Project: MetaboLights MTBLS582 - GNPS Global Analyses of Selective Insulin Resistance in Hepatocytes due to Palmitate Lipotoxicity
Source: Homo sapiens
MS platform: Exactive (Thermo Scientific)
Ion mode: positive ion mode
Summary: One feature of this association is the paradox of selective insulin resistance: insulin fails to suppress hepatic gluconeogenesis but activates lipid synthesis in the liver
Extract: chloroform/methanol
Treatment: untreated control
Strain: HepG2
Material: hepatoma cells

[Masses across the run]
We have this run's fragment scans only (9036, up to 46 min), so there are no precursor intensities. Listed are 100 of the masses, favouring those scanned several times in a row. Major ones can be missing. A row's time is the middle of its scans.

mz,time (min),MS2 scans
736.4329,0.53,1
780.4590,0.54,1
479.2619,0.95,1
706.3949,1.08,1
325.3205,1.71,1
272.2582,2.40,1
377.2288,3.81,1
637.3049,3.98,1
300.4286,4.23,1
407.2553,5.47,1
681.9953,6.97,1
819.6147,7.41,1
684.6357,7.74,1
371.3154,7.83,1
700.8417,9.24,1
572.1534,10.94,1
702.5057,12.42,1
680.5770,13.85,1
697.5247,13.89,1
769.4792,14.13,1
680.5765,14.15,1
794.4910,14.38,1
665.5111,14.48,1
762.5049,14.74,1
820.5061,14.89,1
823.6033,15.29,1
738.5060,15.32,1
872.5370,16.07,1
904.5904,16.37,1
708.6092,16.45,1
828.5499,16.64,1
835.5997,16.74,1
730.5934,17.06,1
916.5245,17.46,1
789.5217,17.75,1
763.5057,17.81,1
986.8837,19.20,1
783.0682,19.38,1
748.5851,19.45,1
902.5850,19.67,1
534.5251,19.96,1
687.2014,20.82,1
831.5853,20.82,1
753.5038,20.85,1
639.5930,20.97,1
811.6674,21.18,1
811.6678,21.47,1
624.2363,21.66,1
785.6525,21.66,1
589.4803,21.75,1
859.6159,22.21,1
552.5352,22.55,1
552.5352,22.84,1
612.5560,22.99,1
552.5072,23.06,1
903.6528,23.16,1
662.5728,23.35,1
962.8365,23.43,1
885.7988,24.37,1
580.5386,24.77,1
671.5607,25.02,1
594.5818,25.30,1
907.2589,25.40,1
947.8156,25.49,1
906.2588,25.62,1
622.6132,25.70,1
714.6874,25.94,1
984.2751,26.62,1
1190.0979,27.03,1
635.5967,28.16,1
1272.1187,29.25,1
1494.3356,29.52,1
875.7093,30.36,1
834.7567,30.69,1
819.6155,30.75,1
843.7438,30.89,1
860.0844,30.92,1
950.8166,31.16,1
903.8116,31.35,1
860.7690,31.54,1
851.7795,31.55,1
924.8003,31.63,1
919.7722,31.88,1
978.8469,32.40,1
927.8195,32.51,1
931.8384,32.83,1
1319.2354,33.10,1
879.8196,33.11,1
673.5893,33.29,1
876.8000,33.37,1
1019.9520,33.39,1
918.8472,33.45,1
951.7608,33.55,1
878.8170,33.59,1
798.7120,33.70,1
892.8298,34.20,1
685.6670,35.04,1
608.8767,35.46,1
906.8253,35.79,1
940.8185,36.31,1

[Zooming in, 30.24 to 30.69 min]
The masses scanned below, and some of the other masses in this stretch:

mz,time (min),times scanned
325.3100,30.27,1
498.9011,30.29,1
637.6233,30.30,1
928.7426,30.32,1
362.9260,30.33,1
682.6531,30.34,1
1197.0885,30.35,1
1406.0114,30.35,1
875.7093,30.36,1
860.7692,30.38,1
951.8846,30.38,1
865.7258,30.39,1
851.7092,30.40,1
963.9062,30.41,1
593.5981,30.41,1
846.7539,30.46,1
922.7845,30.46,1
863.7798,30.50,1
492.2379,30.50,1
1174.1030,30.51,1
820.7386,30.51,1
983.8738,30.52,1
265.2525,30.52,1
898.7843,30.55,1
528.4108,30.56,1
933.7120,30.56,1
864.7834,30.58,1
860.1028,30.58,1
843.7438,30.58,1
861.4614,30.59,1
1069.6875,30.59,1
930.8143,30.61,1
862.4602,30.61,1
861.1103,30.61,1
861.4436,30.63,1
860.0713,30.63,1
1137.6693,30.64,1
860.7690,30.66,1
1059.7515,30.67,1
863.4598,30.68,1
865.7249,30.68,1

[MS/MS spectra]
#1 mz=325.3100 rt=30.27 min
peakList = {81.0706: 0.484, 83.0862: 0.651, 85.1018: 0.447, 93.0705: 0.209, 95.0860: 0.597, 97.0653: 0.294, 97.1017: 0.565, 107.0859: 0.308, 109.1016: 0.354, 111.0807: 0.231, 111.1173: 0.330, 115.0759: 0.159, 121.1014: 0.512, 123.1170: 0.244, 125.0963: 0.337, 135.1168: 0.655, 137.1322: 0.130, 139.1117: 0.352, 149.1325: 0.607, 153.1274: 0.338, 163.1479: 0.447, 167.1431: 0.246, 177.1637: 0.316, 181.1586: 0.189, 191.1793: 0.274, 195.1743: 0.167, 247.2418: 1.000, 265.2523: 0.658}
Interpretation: Small ions: 125.0963 C8H13O+, 123.1170 C9H15+, 121.1014 C9H13+, 115.0759 C6H11O2+, 111.1173 C8H15+, 111.0807 C7H11O+, 109.1016 C8H13+, 107.0859 C8H11+, 97.1017 C7H13+, 97.0653 C6H9O+, 95.0860 C7H11+, 93.0705 C7H9+, 85.1018 C6H13+, 83.0862 C6H11+, 81.0706 C6H9+.

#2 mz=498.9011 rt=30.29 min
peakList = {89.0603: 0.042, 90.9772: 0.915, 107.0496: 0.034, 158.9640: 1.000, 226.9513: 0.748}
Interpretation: Reads as salt cluster ion.

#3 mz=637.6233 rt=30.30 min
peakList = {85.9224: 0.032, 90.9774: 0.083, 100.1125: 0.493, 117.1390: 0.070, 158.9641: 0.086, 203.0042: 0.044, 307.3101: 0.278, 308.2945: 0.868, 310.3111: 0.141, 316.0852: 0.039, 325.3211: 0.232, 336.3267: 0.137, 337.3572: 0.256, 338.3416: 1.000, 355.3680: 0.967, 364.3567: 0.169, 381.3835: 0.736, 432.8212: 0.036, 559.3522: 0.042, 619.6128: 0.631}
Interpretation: C40H81N2O3+; most likely C40H80N2O3 as [M+H]+. No structure assigned.

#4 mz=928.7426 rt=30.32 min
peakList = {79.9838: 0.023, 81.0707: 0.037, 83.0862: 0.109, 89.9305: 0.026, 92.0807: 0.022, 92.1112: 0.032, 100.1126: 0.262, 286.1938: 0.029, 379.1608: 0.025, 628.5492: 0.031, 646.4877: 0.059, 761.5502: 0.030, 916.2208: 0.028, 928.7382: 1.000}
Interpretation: Tentative composition C59H100NaO6+. The selected precursor is its M+1 isotope peak.

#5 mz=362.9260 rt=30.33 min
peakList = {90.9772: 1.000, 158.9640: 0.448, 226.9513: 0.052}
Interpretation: Reads as salt cluster ion.

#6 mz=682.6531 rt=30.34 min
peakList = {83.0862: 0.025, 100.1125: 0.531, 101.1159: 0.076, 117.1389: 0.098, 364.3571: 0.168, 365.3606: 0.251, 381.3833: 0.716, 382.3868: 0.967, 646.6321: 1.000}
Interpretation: The ion is C42H85N2O4+. The selected precursor is its M+1 isotope peak.

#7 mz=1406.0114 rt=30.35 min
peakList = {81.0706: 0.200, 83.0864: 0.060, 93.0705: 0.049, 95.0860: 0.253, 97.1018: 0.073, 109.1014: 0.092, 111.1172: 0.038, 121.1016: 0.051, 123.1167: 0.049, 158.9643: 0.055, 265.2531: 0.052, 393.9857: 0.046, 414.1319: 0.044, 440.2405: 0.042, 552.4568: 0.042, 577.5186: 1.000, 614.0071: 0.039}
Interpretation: The ion is C77H147O17P2+. Some main peaks are unassigned, so the spectrum may be mixed.

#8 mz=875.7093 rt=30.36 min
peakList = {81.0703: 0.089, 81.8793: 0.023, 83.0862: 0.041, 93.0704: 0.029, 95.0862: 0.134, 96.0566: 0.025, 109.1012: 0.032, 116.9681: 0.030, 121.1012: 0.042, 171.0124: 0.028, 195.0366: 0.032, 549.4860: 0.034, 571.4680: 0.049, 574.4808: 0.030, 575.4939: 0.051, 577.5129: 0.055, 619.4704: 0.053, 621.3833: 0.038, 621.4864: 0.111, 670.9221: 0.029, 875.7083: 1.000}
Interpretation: C55H96NaO6+; most likely C55H96O6 as [M+Na]+. No structure assigned. Class: Glycerolipids. This scan alone may not settle the call.
Fragment ions:
- m/z 81.0703 C6H9+
- m/z 83.0862 C6H11+
- m/z 93.0704 C7H9+
- m/z 95.0862 C7H11+
- m/z 109.1012 C8H13+
- m/z 121.1012 C9H13+
- m/z 549.4860 C33H66NaO4+
- m/z 619.4704 C39H64NaO4+
- m/z 621.4864 C39H66NaO4+
- m/z 875.7083 precursor

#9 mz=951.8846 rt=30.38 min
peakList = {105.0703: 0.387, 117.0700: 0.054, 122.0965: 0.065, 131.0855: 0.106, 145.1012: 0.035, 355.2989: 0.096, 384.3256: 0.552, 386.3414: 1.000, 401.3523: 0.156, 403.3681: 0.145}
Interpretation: Small ions: 131.0855 C10H11+, 122.0965 C8H12N+, 117.0700 C9H9+, 105.0703 C8H9+.

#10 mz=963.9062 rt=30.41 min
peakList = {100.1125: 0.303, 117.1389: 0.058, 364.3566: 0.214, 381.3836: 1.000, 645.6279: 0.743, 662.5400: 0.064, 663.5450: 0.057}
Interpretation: Small ions: 117.1389 C6H17N2+, 100.1125 C6H14N+.

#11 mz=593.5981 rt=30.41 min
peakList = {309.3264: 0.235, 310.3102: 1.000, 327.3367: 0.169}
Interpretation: The ion is C38H77N2O2+.

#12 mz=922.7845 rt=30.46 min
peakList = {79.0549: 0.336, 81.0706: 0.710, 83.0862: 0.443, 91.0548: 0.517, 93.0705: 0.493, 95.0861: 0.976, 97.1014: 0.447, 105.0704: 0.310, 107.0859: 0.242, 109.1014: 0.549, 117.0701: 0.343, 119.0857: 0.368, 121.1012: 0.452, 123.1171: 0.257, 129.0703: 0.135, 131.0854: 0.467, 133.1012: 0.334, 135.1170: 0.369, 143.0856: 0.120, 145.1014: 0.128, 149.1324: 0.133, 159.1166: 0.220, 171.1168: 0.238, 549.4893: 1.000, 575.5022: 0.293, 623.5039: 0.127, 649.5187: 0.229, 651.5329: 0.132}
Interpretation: C59H104NO6+; most likely C59H100O6 as [M+NH4]+. No structure assigned. Class: Glycerolipids.
Fragment ions:
- m/z 79.0549 C6H7+
- m/z 81.0706 C6H9+
- m/z 83.0862 C6H11+
- m/z 91.0548 C7H7+
- m/z 93.0705 C7H9+
- m/z 95.0861 C7H11+
- m/z 97.1014 C7H13+
- m/z 105.0704 C8H9+
- m/z 107.0859 C8H11+
- m/z 109.1014 C8H13+
- m/z 117.0701 C9H9+
- m/z 119.0857 C9H11+
- m/z 121.1012 C9H13+
- m/z 123.1171 C9H15+
- m/z 129.0703 C10H9+
- m/z 131.0854 C10H11+
- m/z 133.1012 C10H13+
- m/z 135.1170 C10H15+
- m/z 143.0856 C11H11+
- m/z 145.1014 C11H13+
- m/z 149.1324 C11H17+
- m/z 159.1166 C12H15+
- m/z 171.1168 C13H15+
- m/z 549.4893 C35H65O4+
- m/z 623.5039 C41H67O4+

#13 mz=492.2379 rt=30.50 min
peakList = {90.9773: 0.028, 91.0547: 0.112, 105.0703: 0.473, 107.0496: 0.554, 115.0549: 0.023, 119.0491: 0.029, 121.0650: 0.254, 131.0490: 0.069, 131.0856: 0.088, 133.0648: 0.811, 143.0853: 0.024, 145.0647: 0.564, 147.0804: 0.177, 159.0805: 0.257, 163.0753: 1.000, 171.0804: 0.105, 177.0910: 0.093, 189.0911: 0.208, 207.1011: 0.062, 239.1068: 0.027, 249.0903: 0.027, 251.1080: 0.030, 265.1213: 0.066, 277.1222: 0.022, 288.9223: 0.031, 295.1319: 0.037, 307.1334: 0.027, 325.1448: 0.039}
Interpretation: C29H34NO6+; most likely C29H30O6 as [M+NH4]+. No structure assigned. Class: Benzene and substituted derivatives.
Fragment ions:
- m/z 91.0547 C7H7+
- m/z 105.0703 C8H9+
- m/z 107.0496 C7H7O+
- m/z 121.0650 C8H9O+
- m/z 131.0490 C9H7O+
- m/z 131.0856 C10H11+
- m/z 133.0648 C9H9O+
- m/z 145.0647 C10H9O+
- m/z 147.0804 C10H11O+
- m/z 159.0805 C11H11O+
- m/z 163.0753 C10H11O2+
- m/z 171.0804 C12H11O+
- m/z 177.0910 C11H13O2+
- m/z 189.0911 C12H13O2+
Candidates for C29H30O6 [M+NH4]+, with the chance of each:
- c1ccc(OCC2CO2)c(Cc2cccc(Cc3ccccc3OCC3CO3)c2OCC2CO2)c1: 0.09
- CC(c1ccc(OCC2CO2)cc1)(c1ccc(OCC2CO2)cc1)c1ccc(OCC2CO2)cc1: 0.06
- c1cc(OCC2CO2)ccc1Cc1ccc(Cc2ccc(OCC3CO3)cc2)c(OCC2CO2)c1: 0.04
- none of these: 0.81

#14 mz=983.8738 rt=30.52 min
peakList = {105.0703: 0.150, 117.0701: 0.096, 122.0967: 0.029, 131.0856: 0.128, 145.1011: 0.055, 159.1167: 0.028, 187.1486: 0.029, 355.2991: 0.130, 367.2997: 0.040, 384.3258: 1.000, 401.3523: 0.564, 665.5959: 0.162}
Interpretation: Small ions: 131.0856 C10H11+, 117.0701 C9H9+, 105.0703 C8H9+.

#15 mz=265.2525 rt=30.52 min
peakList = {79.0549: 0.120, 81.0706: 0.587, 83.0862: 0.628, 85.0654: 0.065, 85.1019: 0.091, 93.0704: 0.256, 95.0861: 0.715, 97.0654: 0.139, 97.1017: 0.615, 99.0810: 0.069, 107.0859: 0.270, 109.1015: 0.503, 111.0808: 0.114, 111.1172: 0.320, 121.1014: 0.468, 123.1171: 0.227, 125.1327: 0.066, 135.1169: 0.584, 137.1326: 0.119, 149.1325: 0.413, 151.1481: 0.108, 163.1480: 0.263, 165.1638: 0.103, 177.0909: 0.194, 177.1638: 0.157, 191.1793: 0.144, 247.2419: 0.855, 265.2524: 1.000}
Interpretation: The ion is C18H33O+. Class: Fatty Acyls.
Fragment ions:
- m/z 79.0549 C6H7+
- m/z 81.0706 C6H9+
- m/z 83.0862 C6H11+
- m/z 85.0654 C5H9O+
- m/z 85.1019 C6H13+
- m/z 93.0704 C7H9+
- m/z 95.0861 C7H11+
- m/z 97.0654 C6H9O+
- m/z 97.1017 C7H13+
- m/z 99.0810 C6H11O+
- m/z 107.0859 C8H11+
- m/z 109.1015 C8H13+
- m/z 111.0808 C7H11O+
- m/z 111.1172 C8H15+
- m/z 121.1014 C9H13+
- m/z 123.1171 C9H15+
- m/z 125.1327 C9H17+
- m/z 135.1169 C10H15+
- m/z 137.1326 C10H17+
- m/z 149.1325 C11H17+
- m/z 151.1481 C11H19+
- m/z 163.1480 C12H19+
- m/z 165.1638 C12H21+
- m/z 177.1638 C13H21+
- m/z 191.1793 C14H23+
- m/z 265.2524 precursor

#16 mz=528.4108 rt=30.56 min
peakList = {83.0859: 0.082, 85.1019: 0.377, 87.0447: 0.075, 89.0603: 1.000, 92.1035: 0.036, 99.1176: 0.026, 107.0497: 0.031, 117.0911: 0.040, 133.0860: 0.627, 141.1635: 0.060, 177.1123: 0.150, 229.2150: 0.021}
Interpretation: Tentatively CCCCCCCCCCOCCOCCOCCOCCOCCOCCOCCOCCO or a related isomer (C26H54O9, [M+NH4]+). Class: Organooxygen compounds.
Fragment ions:
- m/z 83.0859 C6H11+
- m/z 85.1019 C6H13+
- m/z 87.0447 C4H7O2+
- m/z 89.0603 C4H9O2+
- m/z 133.0860 C6H13O3+
- m/z 141.1635 C10H21+
- m/z 177.1123 C8H17O4+
Candidates for C26H54O9 [M+NH4]+, with the chance of each:
- CCCCCCCCCCOCCOCCOCCOCCOCCOCCOCCOCCO: 0.47
- CC(C)CCCCCCCOCCOCCOCCOCCOCCOCCOCCOCCO: 0.08
- CCCCCC(CCC)COCCOCCOCCOCCOCCOCCOCCOCCO: 0.04
- none of these: 0.41

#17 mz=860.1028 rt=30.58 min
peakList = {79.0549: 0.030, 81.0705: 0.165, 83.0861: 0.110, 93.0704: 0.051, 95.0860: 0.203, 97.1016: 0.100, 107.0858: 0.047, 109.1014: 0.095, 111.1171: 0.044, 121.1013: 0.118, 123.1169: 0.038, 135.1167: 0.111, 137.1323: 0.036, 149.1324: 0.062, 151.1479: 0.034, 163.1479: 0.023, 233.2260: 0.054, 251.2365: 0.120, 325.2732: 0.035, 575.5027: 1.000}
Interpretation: Small ions: 121.1013 C9H13+, 109.1014 C8H13+, 97.1016 C7H13+, 95.0860 C7H11+, 93.0704 C7H9+, 83.0861 C6H11+, 81.0705 C6H9+.

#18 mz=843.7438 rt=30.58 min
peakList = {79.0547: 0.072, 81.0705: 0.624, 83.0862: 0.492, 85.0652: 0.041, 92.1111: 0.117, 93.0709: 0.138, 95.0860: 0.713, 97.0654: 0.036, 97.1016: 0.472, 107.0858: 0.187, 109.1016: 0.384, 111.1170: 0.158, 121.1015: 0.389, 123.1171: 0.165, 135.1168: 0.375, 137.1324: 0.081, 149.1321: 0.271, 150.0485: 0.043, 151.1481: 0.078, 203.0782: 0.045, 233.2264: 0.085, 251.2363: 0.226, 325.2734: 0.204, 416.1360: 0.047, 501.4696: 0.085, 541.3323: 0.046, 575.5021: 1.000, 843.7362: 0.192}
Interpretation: The ion is C54H99O6+.
Fragment ions:
- m/z 79.0547 C6H7+
- m/z 81.0705 C6H9+
- m/z 83.0862 C6H11+
- m/z 85.0652 C5H9O+
- m/z 93.0709 C7H9+
- m/z 95.0860 C7H11+
- m/z 97.1016 C7H13+
- m/z 107.0858 C8H11+
- m/z 109.1016 C8H13+
- m/z 111.1170 C8H15+
- m/z 121.1015 C9H13+
- m/z 123.1171 C9H15+
- m/z 135.1168 C10H15+
- m/z 137.1324 C10H17+
- m/z 149.1321 C11H17+
- m/z 151.1481 C11H19+
- m/z 233.2264 C17H29+
- m/z 501.4696 C34H61O2+

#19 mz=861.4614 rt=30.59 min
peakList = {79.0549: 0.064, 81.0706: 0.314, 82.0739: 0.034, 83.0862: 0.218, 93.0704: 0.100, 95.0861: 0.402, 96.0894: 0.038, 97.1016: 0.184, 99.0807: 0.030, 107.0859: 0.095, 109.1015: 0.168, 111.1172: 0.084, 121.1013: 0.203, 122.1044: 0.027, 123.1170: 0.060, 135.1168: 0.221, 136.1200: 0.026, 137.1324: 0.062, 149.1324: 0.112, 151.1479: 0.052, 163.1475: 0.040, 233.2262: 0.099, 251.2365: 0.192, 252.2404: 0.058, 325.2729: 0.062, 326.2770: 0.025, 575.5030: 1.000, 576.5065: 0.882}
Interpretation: Small ions: 137.1324 C10H17+, 135.1168 C10H15+, 123.1170 C9H15+, 121.1013 C9H13+, 111.1172 C8H15+, 109.1015 C8H13+, 107.0859 C8H11+, 97.1016 C7H13+, 95.0861 C7H11+, 93.0704 C7H9+, 83.0862 C6H11+, 81.0706 C6H9+, 79.0549 C6H7+.

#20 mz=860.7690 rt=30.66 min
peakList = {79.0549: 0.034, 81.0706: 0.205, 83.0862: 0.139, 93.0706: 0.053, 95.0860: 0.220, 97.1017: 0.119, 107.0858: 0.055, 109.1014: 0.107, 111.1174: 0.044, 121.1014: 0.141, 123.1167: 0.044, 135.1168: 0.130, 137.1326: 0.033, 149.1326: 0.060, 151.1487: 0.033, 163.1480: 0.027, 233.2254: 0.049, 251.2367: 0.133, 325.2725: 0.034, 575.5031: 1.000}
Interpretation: Lipid: TG 51:3 (C54H98O6, [M+NH4]+).
Fragment ions:
- m/z 81.0706 C6H9+
- m/z 83.0862 C6H11+
- m/z 93.0706 C7H9+
- m/z 95.0860 C7H11+
- m/z 97.1017 C7H13+
- m/z 107.0858 C8H11+
- m/z 109.1014 C8H13+
- m/z 111.1174 C8H15+
- m/z 121.1014 C9H13+
- m/z 123.1167 C9H15+
- m/z 135.1168 C10H15+
- m/z 149.1326 C11H17+

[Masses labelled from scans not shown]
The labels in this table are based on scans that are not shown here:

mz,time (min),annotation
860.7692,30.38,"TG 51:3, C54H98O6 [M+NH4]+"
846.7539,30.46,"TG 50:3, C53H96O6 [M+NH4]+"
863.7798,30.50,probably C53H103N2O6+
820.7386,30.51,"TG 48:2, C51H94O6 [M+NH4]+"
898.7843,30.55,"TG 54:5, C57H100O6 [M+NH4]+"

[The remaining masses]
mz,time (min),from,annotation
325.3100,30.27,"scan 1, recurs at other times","not assigned (perhaps background, or a peak's tail)"
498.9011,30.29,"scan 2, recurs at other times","probably a salt cluster ion (perhaps background, or a peak's tail)"
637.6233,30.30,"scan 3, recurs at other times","probably C40H80N2O3 [M+H]+ (perhaps background, or a peak's tail)"
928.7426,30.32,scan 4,perhaps an isotope peak of C59H100NaO6+
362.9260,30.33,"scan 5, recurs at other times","probably a salt cluster ion (perhaps background, or a peak's tail)"
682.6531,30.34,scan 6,perhaps an isotope peak of C42H85N2O4+
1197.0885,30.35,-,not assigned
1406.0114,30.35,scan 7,probably C77H147O17P2+ (the spectrum may be mixed)
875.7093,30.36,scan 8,probably C55H96O6 [M+Na]+
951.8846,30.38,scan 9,not assigned
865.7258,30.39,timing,probably [M+Na]+ of the molecule that gives 860.7692 (TG 51:3)
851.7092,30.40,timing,probably [M+Na]+ of the molecule that gives 846.7539 (TG 50:3)
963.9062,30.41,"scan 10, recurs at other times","not assigned (perhaps background, or a peak's tail)"
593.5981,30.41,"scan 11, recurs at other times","probably C38H77N2O2+ (perhaps background, or a peak's tail)"
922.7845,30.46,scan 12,probably C59H100O6 [M+NH4]+
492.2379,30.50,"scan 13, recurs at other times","probably C29H30O6 [M+NH4]+ (perhaps background, or a peak's tail)"
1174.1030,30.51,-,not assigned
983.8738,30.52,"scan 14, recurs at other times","not assigned (perhaps background, or a peak's tail)"
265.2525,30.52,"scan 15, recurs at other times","C18H33O+ (perhaps background, or a peak's tail)"
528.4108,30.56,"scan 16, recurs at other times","tentatively CCCCCCCCCCOCCOCCOCCOCCOCCOCCOCCOCCO or an isomer, C26H54O9 [M+NH4]+, usually a lab contaminant (perhaps background, or a peak's tail)"
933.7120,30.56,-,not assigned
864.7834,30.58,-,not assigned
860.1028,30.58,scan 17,not assigned
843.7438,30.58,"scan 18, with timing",probably [M+H]+ of the molecule that gives 860.7690 (TG 51:3)
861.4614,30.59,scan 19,not assigned
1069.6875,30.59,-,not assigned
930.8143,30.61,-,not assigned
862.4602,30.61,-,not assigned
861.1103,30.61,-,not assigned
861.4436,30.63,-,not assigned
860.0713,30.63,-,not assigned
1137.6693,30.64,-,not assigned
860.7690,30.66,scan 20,"TG 51:3, C54H98O6 [M+NH4]+"
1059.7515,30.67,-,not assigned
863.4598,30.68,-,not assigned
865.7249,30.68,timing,probably [M+Na]+ of the molecule that gives 860.7690 (TG 51:3)

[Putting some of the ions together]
- At 30.38 min, 2 masses probably come from one molecule, TG 51:3 (C54H98O6): 860.7692 [M+NH4]+ and 865.7258 [M+Na]+.
- At 30.46 min, 2 masses probably come from one molecule, TG 50:3 (C53H96O6): 846.7539 [M+NH4]+ and 851.7092 [M+Na]+.
- At 30.66 min, 3 masses probably come from one molecule, TG 51:3 (C54H98O6): 860.7690 [M+NH4]+, 843.7438 [M+H]+ and 865.7249 [M+Na]+.